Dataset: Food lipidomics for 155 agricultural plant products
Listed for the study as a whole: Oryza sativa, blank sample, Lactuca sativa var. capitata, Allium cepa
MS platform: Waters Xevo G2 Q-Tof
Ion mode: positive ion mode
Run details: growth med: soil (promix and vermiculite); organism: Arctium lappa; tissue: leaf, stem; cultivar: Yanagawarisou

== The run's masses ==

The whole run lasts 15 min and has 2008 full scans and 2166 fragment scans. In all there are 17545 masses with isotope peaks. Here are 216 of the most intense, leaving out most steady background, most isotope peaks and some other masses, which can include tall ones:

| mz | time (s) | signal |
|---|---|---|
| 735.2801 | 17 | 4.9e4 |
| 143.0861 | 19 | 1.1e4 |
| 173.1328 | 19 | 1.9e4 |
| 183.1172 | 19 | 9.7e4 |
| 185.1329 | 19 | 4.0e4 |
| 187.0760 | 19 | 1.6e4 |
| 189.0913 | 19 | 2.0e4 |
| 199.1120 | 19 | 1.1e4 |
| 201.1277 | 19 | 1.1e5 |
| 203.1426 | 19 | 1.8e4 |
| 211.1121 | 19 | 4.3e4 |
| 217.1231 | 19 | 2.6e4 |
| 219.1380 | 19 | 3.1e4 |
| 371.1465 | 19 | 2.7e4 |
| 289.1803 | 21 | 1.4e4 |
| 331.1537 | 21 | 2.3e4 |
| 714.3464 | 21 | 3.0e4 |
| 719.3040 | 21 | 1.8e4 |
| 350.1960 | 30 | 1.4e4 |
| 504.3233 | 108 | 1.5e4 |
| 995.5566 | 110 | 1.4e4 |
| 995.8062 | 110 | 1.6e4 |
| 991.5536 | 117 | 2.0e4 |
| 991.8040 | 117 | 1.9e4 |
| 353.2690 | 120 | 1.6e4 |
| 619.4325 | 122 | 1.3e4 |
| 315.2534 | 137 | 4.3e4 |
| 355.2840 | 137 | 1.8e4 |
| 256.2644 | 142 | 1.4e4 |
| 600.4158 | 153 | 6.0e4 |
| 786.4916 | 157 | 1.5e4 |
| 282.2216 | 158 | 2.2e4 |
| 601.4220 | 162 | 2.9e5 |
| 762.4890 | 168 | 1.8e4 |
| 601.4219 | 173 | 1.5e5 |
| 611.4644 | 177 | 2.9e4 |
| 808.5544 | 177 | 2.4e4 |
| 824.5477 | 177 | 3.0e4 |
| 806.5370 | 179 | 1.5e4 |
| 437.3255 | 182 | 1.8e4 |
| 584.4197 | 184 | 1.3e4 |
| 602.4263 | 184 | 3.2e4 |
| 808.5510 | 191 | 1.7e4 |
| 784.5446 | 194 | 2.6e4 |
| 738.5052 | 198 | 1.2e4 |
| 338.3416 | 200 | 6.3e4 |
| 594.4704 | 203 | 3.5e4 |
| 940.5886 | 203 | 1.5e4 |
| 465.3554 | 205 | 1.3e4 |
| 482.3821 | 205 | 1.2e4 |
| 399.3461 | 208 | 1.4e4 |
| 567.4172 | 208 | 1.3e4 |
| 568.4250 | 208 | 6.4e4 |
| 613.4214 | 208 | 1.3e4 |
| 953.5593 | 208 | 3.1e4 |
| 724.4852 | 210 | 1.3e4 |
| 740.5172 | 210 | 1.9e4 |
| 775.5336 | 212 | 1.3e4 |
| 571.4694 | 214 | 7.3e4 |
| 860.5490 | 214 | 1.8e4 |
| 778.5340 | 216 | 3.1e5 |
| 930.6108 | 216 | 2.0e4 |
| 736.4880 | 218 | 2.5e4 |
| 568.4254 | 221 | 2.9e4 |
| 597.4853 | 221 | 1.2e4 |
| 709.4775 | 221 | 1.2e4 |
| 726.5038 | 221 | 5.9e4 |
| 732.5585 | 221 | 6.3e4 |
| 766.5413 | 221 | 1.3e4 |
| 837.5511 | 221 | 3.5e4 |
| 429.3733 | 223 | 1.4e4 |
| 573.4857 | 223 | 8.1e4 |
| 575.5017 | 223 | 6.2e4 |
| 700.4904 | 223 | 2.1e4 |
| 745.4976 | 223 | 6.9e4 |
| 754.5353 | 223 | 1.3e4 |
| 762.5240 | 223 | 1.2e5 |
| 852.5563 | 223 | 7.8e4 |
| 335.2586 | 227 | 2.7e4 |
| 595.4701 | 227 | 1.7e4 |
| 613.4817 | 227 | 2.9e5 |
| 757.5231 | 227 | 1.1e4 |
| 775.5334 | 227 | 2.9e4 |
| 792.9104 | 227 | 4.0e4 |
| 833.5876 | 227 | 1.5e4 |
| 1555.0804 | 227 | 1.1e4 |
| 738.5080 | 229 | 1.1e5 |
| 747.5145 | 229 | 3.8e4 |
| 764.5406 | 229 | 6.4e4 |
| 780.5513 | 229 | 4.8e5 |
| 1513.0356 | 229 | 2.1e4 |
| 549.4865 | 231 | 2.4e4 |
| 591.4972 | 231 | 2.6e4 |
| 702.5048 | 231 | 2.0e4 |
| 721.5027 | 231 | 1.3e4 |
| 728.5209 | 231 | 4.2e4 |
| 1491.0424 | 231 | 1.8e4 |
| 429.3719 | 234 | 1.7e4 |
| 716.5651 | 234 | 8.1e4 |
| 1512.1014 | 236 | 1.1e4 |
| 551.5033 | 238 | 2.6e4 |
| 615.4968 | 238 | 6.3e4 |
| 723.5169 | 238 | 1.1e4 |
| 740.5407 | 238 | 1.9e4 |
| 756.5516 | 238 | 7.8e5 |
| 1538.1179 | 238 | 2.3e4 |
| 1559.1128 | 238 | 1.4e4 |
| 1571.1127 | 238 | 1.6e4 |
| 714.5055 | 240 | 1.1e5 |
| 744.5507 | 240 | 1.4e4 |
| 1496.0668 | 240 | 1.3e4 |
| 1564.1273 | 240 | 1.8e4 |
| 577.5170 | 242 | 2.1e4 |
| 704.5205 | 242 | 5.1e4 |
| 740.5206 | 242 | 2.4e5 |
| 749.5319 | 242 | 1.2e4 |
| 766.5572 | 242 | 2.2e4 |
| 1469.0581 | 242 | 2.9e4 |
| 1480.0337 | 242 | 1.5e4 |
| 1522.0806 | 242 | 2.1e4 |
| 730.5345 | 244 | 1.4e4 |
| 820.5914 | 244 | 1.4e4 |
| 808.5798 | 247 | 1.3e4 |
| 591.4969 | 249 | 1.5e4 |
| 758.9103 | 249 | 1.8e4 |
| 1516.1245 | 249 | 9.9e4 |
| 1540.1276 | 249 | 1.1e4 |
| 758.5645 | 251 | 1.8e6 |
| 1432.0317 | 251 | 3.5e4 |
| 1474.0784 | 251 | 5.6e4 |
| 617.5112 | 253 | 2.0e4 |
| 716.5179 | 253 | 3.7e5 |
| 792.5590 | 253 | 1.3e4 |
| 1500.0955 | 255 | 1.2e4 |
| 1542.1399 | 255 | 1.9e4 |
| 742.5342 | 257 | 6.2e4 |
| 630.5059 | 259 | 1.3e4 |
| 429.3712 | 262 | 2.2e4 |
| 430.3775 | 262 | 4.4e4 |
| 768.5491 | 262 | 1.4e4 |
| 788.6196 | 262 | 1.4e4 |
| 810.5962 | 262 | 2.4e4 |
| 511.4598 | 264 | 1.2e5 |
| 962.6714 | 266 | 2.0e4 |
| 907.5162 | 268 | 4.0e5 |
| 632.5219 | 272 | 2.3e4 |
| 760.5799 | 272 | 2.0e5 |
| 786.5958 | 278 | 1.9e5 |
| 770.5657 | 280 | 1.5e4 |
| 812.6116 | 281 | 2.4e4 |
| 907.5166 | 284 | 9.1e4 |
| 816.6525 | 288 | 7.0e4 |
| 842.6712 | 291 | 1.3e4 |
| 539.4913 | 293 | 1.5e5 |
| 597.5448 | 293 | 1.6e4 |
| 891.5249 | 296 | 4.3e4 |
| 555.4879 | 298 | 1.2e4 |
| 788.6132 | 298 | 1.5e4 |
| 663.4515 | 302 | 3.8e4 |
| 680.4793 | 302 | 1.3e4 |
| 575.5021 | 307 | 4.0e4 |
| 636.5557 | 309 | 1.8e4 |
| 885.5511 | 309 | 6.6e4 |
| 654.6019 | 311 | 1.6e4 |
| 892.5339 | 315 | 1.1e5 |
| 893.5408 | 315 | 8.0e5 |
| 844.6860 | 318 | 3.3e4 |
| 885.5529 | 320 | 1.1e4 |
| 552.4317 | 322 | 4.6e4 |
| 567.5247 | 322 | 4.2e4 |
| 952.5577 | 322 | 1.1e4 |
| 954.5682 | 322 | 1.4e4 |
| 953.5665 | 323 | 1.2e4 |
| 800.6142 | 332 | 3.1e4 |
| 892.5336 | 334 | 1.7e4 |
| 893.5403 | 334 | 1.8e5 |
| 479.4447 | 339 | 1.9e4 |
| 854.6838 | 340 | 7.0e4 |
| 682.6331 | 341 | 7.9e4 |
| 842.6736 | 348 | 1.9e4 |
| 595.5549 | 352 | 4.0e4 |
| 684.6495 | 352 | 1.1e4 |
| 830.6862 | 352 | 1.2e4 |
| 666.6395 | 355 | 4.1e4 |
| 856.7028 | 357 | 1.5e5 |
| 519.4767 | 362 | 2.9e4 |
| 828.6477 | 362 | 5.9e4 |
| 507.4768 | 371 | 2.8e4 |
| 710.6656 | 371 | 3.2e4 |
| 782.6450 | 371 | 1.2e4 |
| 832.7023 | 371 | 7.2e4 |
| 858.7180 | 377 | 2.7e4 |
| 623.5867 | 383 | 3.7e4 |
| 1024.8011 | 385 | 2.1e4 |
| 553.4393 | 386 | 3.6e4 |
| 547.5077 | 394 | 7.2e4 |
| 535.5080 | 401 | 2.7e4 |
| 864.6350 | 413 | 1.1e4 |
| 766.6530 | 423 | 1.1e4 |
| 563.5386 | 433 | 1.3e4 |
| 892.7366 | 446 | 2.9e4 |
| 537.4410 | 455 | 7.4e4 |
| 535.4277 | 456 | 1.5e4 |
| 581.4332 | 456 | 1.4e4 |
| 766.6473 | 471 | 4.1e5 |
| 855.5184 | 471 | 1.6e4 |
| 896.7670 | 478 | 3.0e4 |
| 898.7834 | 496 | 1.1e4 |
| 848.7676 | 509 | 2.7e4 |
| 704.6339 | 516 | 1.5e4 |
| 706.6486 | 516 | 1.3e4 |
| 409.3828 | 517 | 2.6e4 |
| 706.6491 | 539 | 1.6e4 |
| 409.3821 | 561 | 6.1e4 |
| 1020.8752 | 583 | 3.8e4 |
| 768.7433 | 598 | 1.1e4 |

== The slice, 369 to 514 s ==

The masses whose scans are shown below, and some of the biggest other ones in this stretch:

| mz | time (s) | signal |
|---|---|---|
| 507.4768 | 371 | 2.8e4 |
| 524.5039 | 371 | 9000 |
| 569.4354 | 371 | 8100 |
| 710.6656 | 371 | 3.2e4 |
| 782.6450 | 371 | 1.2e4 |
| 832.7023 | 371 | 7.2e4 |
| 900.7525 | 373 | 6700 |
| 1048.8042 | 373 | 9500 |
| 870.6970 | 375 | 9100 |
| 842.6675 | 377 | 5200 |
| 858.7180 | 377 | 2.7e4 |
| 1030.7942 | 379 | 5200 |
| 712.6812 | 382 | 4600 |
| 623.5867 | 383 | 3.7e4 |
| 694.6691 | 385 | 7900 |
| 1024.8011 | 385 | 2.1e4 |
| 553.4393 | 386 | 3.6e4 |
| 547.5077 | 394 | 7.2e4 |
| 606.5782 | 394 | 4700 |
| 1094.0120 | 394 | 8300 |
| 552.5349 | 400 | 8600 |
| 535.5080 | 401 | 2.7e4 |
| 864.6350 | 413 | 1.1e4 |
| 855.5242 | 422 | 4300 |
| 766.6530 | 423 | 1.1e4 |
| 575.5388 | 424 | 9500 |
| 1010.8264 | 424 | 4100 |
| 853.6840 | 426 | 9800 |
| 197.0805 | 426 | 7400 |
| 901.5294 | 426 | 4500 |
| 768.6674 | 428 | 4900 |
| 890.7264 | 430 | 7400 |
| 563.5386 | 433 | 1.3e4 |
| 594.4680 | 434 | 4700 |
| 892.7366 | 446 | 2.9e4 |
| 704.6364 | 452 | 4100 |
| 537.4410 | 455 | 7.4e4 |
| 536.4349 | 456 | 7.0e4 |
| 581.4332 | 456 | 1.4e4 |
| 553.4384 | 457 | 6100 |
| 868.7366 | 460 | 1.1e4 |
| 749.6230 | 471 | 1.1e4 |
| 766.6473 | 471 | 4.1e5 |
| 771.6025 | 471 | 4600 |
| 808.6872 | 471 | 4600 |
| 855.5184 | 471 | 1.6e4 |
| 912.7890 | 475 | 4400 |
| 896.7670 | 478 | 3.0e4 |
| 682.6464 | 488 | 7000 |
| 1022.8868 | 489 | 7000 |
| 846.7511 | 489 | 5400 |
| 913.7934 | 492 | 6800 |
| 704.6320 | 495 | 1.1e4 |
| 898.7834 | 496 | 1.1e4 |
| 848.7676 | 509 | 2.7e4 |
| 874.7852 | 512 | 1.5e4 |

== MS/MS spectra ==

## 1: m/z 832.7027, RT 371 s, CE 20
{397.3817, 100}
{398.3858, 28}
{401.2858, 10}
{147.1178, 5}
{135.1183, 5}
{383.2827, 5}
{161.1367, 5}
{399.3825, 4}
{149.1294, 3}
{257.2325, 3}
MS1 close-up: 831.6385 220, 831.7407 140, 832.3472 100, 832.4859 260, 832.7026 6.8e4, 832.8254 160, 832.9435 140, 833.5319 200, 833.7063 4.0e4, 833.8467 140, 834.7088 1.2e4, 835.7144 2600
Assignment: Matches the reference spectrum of Sitoindoside I. Formula C51H90O7, ion [M+NH4]+, structure CCCCCCCCCCCCCCCC(=O)OCC1OC(OC2CCC3(C)C(=CCC4C3CCC3(C)C(C(C)CCC(CC)C(C)C)CCC43)C2)C(O)C(O)C1O. The spectrum does not place double bonds or branches. Compound class: Lipids and lipid-like molecules / Steroids and steroid derivatives.
Peaks: m/z 135.1183 C10H15+; m/z 147.1178 C11H15+; m/z 397.3817 C29H49+

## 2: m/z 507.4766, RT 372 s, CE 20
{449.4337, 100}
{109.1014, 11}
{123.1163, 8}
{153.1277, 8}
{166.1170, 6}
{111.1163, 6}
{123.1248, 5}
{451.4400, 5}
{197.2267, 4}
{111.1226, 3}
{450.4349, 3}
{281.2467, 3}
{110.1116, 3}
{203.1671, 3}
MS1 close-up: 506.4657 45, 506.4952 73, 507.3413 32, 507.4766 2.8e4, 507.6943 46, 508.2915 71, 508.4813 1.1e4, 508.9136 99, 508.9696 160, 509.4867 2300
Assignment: Tentative formulas, best first: C33H63O3+ 0.72. Top candidate: [M+H]+ of C33H62O3. Assuming C33H63O3+: peaks explained: 449.4337 C30H57O2+, 153.1277 C10H17O+, 123.1163 C9H15+, 111.1163 C8H15+, 109.1014 C8H13+.

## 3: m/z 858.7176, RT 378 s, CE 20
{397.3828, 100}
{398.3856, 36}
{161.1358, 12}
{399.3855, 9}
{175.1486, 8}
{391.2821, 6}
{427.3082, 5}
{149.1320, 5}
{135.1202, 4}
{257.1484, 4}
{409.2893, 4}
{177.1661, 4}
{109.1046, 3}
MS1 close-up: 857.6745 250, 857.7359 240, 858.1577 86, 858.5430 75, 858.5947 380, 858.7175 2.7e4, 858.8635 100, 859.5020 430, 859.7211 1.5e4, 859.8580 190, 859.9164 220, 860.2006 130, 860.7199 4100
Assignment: Sitoindoside II, CCCCCCCCC=CCCCCCCCC(=O)OCC1OC(OC2CCC3(C)C(=CCC4C3CCC3(C)C(C(C)CCC(CC)C(C)C)CCC43)C2)C(O)C(O)C1O or a close isomer (C53H92O7, [M+NH4]+). Estimated probability 0.94. Class: Steroids and steroid derivatives.
Peaks: m/z 149.1320 C11H17+; m/z 175.1486 C13H19+; m/z 391.2821 C24H39O4+; m/z 397.3828 C29H49+
Structure candidates for C53H92O7 [M+NH4]+, most likely first: Sitoindoside II, CCCCCCCCC=CCCCCCCCC(=O)OCC1OC(OC2CCC3(C)C(=CCC4C3CCC3(C)C(C(C)CCC(CC)C(C)C)CCC43)C2)C(O)C(O)C1O 42%; other 58%

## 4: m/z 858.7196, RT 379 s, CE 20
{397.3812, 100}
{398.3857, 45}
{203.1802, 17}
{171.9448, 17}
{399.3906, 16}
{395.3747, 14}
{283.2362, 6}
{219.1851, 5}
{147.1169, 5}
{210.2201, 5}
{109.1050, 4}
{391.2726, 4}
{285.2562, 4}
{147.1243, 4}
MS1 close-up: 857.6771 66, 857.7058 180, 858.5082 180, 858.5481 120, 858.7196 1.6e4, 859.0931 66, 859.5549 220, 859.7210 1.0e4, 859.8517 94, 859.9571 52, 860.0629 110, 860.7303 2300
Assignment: Likely formula C53H92O7 ([M+NH4]+, ion C53H96NO7+). Estimated probability 0.96. Class: Steroids and steroid derivatives.
Peaks: m/z 147.1169 C11H15+; m/z 203.1802 C15H23+; m/z 210.2201 C14H28N+; m/z 285.2562 C21H33+; m/z 397.3812 C29H49+

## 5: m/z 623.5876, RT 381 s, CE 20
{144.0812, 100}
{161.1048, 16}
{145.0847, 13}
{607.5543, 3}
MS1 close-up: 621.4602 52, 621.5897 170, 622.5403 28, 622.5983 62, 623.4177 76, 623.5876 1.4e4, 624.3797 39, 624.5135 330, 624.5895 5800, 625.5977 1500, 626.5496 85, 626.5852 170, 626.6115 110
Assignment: Likely formula C42H74N2O ([M+H]+, ion C42H75N2O+). Estimated probability 0.91. Class: Indoles and derivatives.
Peaks: m/z 144.0812 C10H10N+
Structure candidates for C42H74N2O [M+H]+, most likely first: CCCCCCCCCCCCCCCCCCCCCCCCCCCCCCCC(=O)NCCc1c[nH]c2ccccc12 (in silico) 14%; other 86%

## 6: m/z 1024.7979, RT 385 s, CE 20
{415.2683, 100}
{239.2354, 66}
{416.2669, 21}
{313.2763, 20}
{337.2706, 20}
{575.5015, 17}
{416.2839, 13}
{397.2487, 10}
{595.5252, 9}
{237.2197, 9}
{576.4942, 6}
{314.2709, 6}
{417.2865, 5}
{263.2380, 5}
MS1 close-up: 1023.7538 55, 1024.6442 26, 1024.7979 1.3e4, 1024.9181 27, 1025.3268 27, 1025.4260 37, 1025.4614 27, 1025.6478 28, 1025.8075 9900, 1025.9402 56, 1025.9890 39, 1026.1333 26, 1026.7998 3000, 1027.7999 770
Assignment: The ion is C59H110NO12+. Estimated probability 0.96.
Peaks: m/z 237.2197 C16H29O+; m/z 239.2354 C16H31O+; m/z 263.2380 C18H31O+; m/z 314.2709 C18H36NO3+; m/z 337.2706 C21H37O3+; m/z 397.2487 C29H33O+; m/z 415.2683 C22H39O7+; m/z 416.2669 C21H38NO7+; m/z 416.2839 C25H38NO4+; m/z 575.5015 C37H67O4+; m/z 576.4942 C36H66NO4+; m/z 595.5252 C37H71O5+

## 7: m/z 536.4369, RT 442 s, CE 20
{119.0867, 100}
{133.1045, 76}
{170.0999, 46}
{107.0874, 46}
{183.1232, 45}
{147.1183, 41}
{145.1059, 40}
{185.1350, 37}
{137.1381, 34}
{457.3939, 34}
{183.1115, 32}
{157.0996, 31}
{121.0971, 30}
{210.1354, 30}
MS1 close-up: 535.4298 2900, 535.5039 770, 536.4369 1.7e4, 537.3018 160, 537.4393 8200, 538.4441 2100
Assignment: Not annotated.

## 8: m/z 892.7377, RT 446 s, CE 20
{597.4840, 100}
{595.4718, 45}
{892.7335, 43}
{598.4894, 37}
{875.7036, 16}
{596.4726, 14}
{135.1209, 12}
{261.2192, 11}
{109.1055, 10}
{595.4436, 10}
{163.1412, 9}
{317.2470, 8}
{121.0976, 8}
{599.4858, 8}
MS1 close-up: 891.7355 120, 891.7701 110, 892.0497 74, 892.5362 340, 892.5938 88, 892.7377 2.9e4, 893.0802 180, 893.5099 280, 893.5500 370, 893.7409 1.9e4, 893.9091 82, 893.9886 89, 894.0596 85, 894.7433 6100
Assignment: The ion is C57H98NO6+. Estimated probability 0.99. Class: Glycerolipids.
Peaks: m/z 261.2192 C18H29O+; m/z 317.2470 C21H33O2+; m/z 595.4718 C39H63O4+; m/z 597.4840 C39H65O4+; m/z 892.7335 C57H98NO6+ (precursor)

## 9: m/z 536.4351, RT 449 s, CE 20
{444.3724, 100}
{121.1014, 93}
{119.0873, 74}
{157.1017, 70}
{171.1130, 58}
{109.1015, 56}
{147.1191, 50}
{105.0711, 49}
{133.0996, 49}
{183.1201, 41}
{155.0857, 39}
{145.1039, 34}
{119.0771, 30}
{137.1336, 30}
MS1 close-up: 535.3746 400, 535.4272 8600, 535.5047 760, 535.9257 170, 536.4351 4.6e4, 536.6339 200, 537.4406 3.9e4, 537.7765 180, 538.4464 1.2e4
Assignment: Fragments with one fitting formula: 157.1017 C12H13+, 137.1336 C10H17+.

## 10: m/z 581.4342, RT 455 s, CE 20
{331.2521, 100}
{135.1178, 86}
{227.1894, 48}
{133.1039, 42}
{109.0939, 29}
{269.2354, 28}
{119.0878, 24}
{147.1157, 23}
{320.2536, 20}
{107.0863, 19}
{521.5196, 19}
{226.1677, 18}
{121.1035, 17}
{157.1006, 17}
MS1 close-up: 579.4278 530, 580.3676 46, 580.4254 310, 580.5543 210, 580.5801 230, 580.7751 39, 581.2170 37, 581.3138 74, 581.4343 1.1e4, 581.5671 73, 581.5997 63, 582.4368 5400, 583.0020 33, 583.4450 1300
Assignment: Ion formula probably C41H57O2+. This scan alone may not settle the call. Much of the strong signal is not assigned to this ion.

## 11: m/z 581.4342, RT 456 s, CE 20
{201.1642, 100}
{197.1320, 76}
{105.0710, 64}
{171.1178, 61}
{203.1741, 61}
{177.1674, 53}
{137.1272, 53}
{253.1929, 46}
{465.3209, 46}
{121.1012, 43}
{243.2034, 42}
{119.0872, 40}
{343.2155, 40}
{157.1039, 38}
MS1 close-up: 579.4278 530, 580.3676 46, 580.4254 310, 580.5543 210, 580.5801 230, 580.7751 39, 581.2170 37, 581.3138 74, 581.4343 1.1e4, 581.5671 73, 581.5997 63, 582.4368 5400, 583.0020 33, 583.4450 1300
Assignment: Ion formula probably C41H57O2+. This scan alone may not settle the call. Much of the strong signal is not assigned to this ion.

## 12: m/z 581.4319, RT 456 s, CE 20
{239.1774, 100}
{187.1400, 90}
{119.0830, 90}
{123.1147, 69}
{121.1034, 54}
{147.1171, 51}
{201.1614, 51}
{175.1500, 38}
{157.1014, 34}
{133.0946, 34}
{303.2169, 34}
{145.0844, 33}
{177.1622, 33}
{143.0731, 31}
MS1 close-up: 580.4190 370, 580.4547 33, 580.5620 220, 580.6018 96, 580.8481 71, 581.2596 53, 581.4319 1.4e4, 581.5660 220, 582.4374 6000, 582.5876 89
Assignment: Ion formula probably C41H57O2+. This scan alone may not settle the call. Much of the strong signal is not assigned to this ion.

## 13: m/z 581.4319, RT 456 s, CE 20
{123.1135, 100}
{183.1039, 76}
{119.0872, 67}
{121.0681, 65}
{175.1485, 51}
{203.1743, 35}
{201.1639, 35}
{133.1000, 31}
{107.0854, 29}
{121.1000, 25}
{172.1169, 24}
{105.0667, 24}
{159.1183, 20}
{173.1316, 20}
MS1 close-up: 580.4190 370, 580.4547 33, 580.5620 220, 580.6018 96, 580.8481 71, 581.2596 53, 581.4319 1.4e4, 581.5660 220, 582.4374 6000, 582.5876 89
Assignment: Ion formula probably C41H57O2+. This scan alone may not settle the call. Much of the strong signal is not assigned to this ion.

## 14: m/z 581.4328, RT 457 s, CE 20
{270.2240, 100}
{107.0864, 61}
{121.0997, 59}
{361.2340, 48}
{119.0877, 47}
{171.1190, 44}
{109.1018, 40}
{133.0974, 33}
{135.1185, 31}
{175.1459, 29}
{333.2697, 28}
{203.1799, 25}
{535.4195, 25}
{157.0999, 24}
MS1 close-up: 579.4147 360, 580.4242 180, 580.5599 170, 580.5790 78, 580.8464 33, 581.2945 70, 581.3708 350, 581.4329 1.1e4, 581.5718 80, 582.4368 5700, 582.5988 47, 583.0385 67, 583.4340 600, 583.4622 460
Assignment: Ion formula probably C41H57O2+. This scan alone may not settle the call. Much of the strong signal is not assigned to this ion.

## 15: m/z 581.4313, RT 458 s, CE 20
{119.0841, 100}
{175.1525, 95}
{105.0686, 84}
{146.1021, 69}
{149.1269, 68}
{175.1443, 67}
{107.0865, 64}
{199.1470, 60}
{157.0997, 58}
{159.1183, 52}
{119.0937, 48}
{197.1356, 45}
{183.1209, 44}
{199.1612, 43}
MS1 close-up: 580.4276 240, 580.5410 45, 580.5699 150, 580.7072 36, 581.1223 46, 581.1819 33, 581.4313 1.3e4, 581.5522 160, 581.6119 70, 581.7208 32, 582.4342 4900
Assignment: Ion formula probably C41H57O2+. This scan alone may not settle the call. Much of the strong signal is not assigned to this ion.

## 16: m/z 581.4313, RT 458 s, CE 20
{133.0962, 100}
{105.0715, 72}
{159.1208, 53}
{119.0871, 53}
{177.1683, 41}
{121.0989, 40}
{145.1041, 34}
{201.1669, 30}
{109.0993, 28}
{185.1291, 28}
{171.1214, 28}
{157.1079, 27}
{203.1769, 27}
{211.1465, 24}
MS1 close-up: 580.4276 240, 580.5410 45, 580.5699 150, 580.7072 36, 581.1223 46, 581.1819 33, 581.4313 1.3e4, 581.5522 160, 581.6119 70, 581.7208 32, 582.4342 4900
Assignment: Ion formula probably C41H57O2+. This scan alone may not settle the call. Much of the strong signal is not assigned to this ion.

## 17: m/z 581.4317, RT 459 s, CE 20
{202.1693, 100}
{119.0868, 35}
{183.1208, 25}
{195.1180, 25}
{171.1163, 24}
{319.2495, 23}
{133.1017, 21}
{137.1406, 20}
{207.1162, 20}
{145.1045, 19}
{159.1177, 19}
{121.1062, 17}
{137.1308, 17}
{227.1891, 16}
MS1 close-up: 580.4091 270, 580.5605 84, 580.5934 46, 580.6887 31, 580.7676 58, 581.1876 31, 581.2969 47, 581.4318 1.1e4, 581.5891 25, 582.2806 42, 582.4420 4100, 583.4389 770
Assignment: Ion formula probably C41H57O2+. This scan alone may not settle the call. Estimated probability 0.80.
Peaks: m/z 119.0868 C9H11+; m/z 133.1017 C10H13+; m/z 137.1308 C10H17+; m/z 159.1177 C12H15+; m/z 171.1163 C13H15+; m/z 195.1180 C15H15+; m/z 207.1162 C16H15+

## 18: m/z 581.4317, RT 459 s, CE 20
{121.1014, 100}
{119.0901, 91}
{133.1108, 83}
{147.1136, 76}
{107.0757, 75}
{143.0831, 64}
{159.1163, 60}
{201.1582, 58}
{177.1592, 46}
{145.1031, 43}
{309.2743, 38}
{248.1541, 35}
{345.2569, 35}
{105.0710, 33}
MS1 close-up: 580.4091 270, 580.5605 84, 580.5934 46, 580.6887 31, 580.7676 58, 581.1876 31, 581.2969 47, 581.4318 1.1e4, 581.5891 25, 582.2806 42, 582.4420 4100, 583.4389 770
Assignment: Ion formula probably C41H57O2+. This scan alone may not settle the call. Much of the strong signal is not assigned to this ion.

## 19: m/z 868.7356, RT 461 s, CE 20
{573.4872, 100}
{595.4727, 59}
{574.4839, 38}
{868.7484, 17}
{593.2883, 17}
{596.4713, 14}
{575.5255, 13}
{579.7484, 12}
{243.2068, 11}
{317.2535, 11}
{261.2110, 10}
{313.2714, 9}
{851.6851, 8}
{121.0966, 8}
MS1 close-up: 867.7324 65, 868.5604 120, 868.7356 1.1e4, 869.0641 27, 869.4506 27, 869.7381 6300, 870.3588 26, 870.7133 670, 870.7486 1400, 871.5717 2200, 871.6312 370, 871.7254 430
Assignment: The ion is C55H98NO6+. Estimated probability 0.98.
Peaks: m/z 313.2714 C19H37O3+; m/z 573.4872 C37H65O4+; m/z 574.4839 C36H64NO4+; m/z 575.5255 C34H71O6+; m/z 595.4727 C39H63O4+; m/z 596.4713 C38H62NO4+; m/z 868.7484 C55H98NO6+ (precursor)

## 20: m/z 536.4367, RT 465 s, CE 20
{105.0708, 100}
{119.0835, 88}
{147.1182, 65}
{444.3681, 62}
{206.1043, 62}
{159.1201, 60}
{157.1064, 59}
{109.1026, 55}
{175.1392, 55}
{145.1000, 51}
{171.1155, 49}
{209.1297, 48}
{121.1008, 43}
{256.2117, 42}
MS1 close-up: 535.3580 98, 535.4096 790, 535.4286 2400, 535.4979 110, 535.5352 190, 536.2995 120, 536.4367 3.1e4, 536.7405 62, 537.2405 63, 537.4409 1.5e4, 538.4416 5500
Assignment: Fragments with one fitting formula: 109.1026 C8H13+.

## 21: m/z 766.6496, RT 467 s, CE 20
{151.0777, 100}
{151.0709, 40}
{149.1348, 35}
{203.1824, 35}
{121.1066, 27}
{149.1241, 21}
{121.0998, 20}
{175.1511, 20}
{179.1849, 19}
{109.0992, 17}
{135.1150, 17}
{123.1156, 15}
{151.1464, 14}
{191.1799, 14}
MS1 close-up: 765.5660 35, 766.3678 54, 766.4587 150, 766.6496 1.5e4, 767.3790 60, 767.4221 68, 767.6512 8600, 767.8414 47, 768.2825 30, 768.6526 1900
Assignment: Ion formula probably C53H84NO2+. This ion alone may not settle the call. Much of the strong signal is not assigned to this ion.

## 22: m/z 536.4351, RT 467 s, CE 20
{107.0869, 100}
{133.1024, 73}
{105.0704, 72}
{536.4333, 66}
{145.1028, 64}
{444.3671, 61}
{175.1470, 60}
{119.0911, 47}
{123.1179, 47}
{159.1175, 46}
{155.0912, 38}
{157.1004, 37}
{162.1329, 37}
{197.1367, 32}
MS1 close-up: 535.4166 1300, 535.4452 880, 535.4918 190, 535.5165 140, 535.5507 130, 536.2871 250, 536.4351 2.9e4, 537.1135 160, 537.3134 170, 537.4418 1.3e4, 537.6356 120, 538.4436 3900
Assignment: Fragments with one fitting formula: 123.1179 C9H15+, 107.0869 C8H11+, 105.0704 C8H9+.

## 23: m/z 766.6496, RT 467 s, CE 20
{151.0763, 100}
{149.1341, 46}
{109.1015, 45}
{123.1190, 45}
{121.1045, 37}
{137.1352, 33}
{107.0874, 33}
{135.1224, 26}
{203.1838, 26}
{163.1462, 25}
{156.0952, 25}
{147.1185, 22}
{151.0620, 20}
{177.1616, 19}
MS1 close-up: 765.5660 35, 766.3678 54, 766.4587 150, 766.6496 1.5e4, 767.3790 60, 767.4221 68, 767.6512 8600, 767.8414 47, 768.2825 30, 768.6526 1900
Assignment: Fragments with one fitting formula: 149.1341 C11H17+, 107.0874 C8H11+.

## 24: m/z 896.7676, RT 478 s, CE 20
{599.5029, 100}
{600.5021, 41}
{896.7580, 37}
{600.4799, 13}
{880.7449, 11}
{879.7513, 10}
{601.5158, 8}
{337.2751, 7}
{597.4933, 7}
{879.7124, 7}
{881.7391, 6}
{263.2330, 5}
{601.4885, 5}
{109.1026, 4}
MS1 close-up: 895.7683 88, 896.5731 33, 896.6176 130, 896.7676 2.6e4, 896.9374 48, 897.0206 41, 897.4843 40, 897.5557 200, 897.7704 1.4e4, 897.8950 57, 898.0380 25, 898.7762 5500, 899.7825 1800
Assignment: The ion is C57H102NO6+. Estimated probability 1.00. Class: Glycerolipids.
Peaks: m/z 337.2751 C21H37O3+; m/z 597.4933 C39H65O4+; m/z 599.5029 C39H67O4+; m/z 600.5021 C38H66NO4+; m/z 601.4885 C38H65O5+; m/z 601.5158 C39H69O4+; m/z 879.7513 C57H99O6+; m/z 880.7449 C56H98NO6+

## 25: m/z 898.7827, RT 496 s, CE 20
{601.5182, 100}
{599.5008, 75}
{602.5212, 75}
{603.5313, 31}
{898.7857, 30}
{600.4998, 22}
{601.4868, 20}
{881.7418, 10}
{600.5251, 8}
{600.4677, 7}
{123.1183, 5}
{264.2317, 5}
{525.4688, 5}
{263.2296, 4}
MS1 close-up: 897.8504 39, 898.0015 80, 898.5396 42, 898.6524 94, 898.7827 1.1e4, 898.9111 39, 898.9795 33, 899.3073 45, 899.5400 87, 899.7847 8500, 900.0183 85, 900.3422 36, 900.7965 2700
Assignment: The ion is C57H104NO6+. Estimated probability 1.00. Class: Glycerolipids.
Peaks: m/z 123.1183 C9H15+; m/z 264.2317 C17H30NO+; m/z 525.4688 C36H61O2+; m/z 599.5008 C39H67O4+; m/z 600.4677 C37H62NO5+; m/z 600.4998 C38H66NO4+; m/z 600.5251 C35H70NO6+; m/z 601.4868 C38H65O5+; m/z 601.5182 C39H69O4+; m/z 602.5212 C38H68NO4+; m/z 603.5313 C39H71O4+; m/z 898.7857 C57H104NO6+ (precursor)

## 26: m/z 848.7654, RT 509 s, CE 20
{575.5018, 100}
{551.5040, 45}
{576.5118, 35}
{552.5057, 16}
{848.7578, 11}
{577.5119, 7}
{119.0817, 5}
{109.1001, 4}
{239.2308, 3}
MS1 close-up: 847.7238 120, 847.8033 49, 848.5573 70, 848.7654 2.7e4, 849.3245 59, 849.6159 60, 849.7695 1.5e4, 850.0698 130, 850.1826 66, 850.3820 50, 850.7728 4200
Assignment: Level 3: TG 50:2 | C53H98O6 | [M+NH4]+. Sum composition; the individual chains are not resolved.
Peaks: m/z 551.5040 C35H67O4+; m/z 575.5018 C37H67O4+

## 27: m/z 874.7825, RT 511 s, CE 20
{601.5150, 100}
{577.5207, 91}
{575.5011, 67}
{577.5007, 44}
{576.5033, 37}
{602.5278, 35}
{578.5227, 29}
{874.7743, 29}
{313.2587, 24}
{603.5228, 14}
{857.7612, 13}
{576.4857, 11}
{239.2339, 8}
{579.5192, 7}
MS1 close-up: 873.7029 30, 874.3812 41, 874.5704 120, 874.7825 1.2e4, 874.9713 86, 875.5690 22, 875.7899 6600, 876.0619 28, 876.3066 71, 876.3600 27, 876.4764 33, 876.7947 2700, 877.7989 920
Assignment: The ion is C55H104NO6+. Estimated probability 0.99. Class: Glycerolipids.
Peaks: m/z 575.5011 C37H67O4+; m/z 576.5033 C36H66NO4+; m/z 577.5207 C37H69O4+; m/z 601.5150 C39H69O4+; m/z 857.7612 C55H101O6+

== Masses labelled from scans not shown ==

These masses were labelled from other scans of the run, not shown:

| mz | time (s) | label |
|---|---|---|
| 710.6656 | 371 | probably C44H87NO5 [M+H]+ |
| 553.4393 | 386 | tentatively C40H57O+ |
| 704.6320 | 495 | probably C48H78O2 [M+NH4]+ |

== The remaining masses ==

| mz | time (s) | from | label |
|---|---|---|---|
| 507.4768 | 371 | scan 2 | not assigned |
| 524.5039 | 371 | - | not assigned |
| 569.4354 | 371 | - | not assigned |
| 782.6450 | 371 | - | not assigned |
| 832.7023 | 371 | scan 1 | putatively Sitoindoside I or an isomer, C51H90O7 [M+NH4]+ |
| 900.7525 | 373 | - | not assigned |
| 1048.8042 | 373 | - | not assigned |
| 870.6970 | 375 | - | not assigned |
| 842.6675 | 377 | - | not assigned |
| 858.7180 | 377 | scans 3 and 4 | Sitoindoside II or an isomer, C53H92O7 [M+NH4]+ |
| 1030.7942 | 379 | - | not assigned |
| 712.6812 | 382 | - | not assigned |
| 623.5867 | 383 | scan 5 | probably C42H74N2O [M+H]+ |
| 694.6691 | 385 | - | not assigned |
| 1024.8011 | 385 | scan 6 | C59H110NO12+ |
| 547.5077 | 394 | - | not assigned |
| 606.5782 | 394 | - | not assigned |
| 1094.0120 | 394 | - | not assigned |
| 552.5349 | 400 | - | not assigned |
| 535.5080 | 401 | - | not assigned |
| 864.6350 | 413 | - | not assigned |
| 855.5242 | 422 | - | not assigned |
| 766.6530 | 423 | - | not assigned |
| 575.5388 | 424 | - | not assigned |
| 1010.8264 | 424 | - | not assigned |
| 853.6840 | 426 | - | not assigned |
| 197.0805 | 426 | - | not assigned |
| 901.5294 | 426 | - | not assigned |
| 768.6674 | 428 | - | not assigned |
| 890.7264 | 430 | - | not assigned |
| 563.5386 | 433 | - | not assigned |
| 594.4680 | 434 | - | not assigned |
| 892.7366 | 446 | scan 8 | C57H98NO6+ |
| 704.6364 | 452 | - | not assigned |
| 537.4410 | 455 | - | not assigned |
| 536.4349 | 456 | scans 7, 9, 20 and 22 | not assigned |
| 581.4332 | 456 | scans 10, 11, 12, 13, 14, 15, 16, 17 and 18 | tentatively C41H57O2+ (the spectrum may be mixed) |
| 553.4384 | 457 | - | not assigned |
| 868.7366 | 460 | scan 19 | C55H98NO6+ |
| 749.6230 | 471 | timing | probably [M+H]+ of the molecule that gives 766.6473 (tentatively C53H80O2) |
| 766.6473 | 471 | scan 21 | tentatively C53H84NO2+ (the spectrum may be mixed), which with 749.6230 and 771.6025 fits [M+NH4]+ of C53H80O2 |
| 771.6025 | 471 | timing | probably [M+Na]+ of the molecule that gives 766.6473 (tentatively C53H80O2) |
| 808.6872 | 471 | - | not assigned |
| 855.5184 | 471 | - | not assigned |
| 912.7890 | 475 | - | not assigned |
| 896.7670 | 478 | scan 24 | C57H102NO6+ |
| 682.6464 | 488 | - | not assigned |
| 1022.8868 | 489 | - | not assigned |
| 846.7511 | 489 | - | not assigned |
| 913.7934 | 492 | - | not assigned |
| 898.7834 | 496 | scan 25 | C57H104NO6+ |
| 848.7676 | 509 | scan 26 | TG 50:2, C53H98O6 [M+NH4]+ |
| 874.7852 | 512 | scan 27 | C55H104NO6+ |

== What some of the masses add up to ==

- At 471 s, 3 masses probably come from one molecule, C53H80O2: 766.6473 [M+NH4]+, 749.6230 [M+H]+ and 771.6025 [M+Na]+.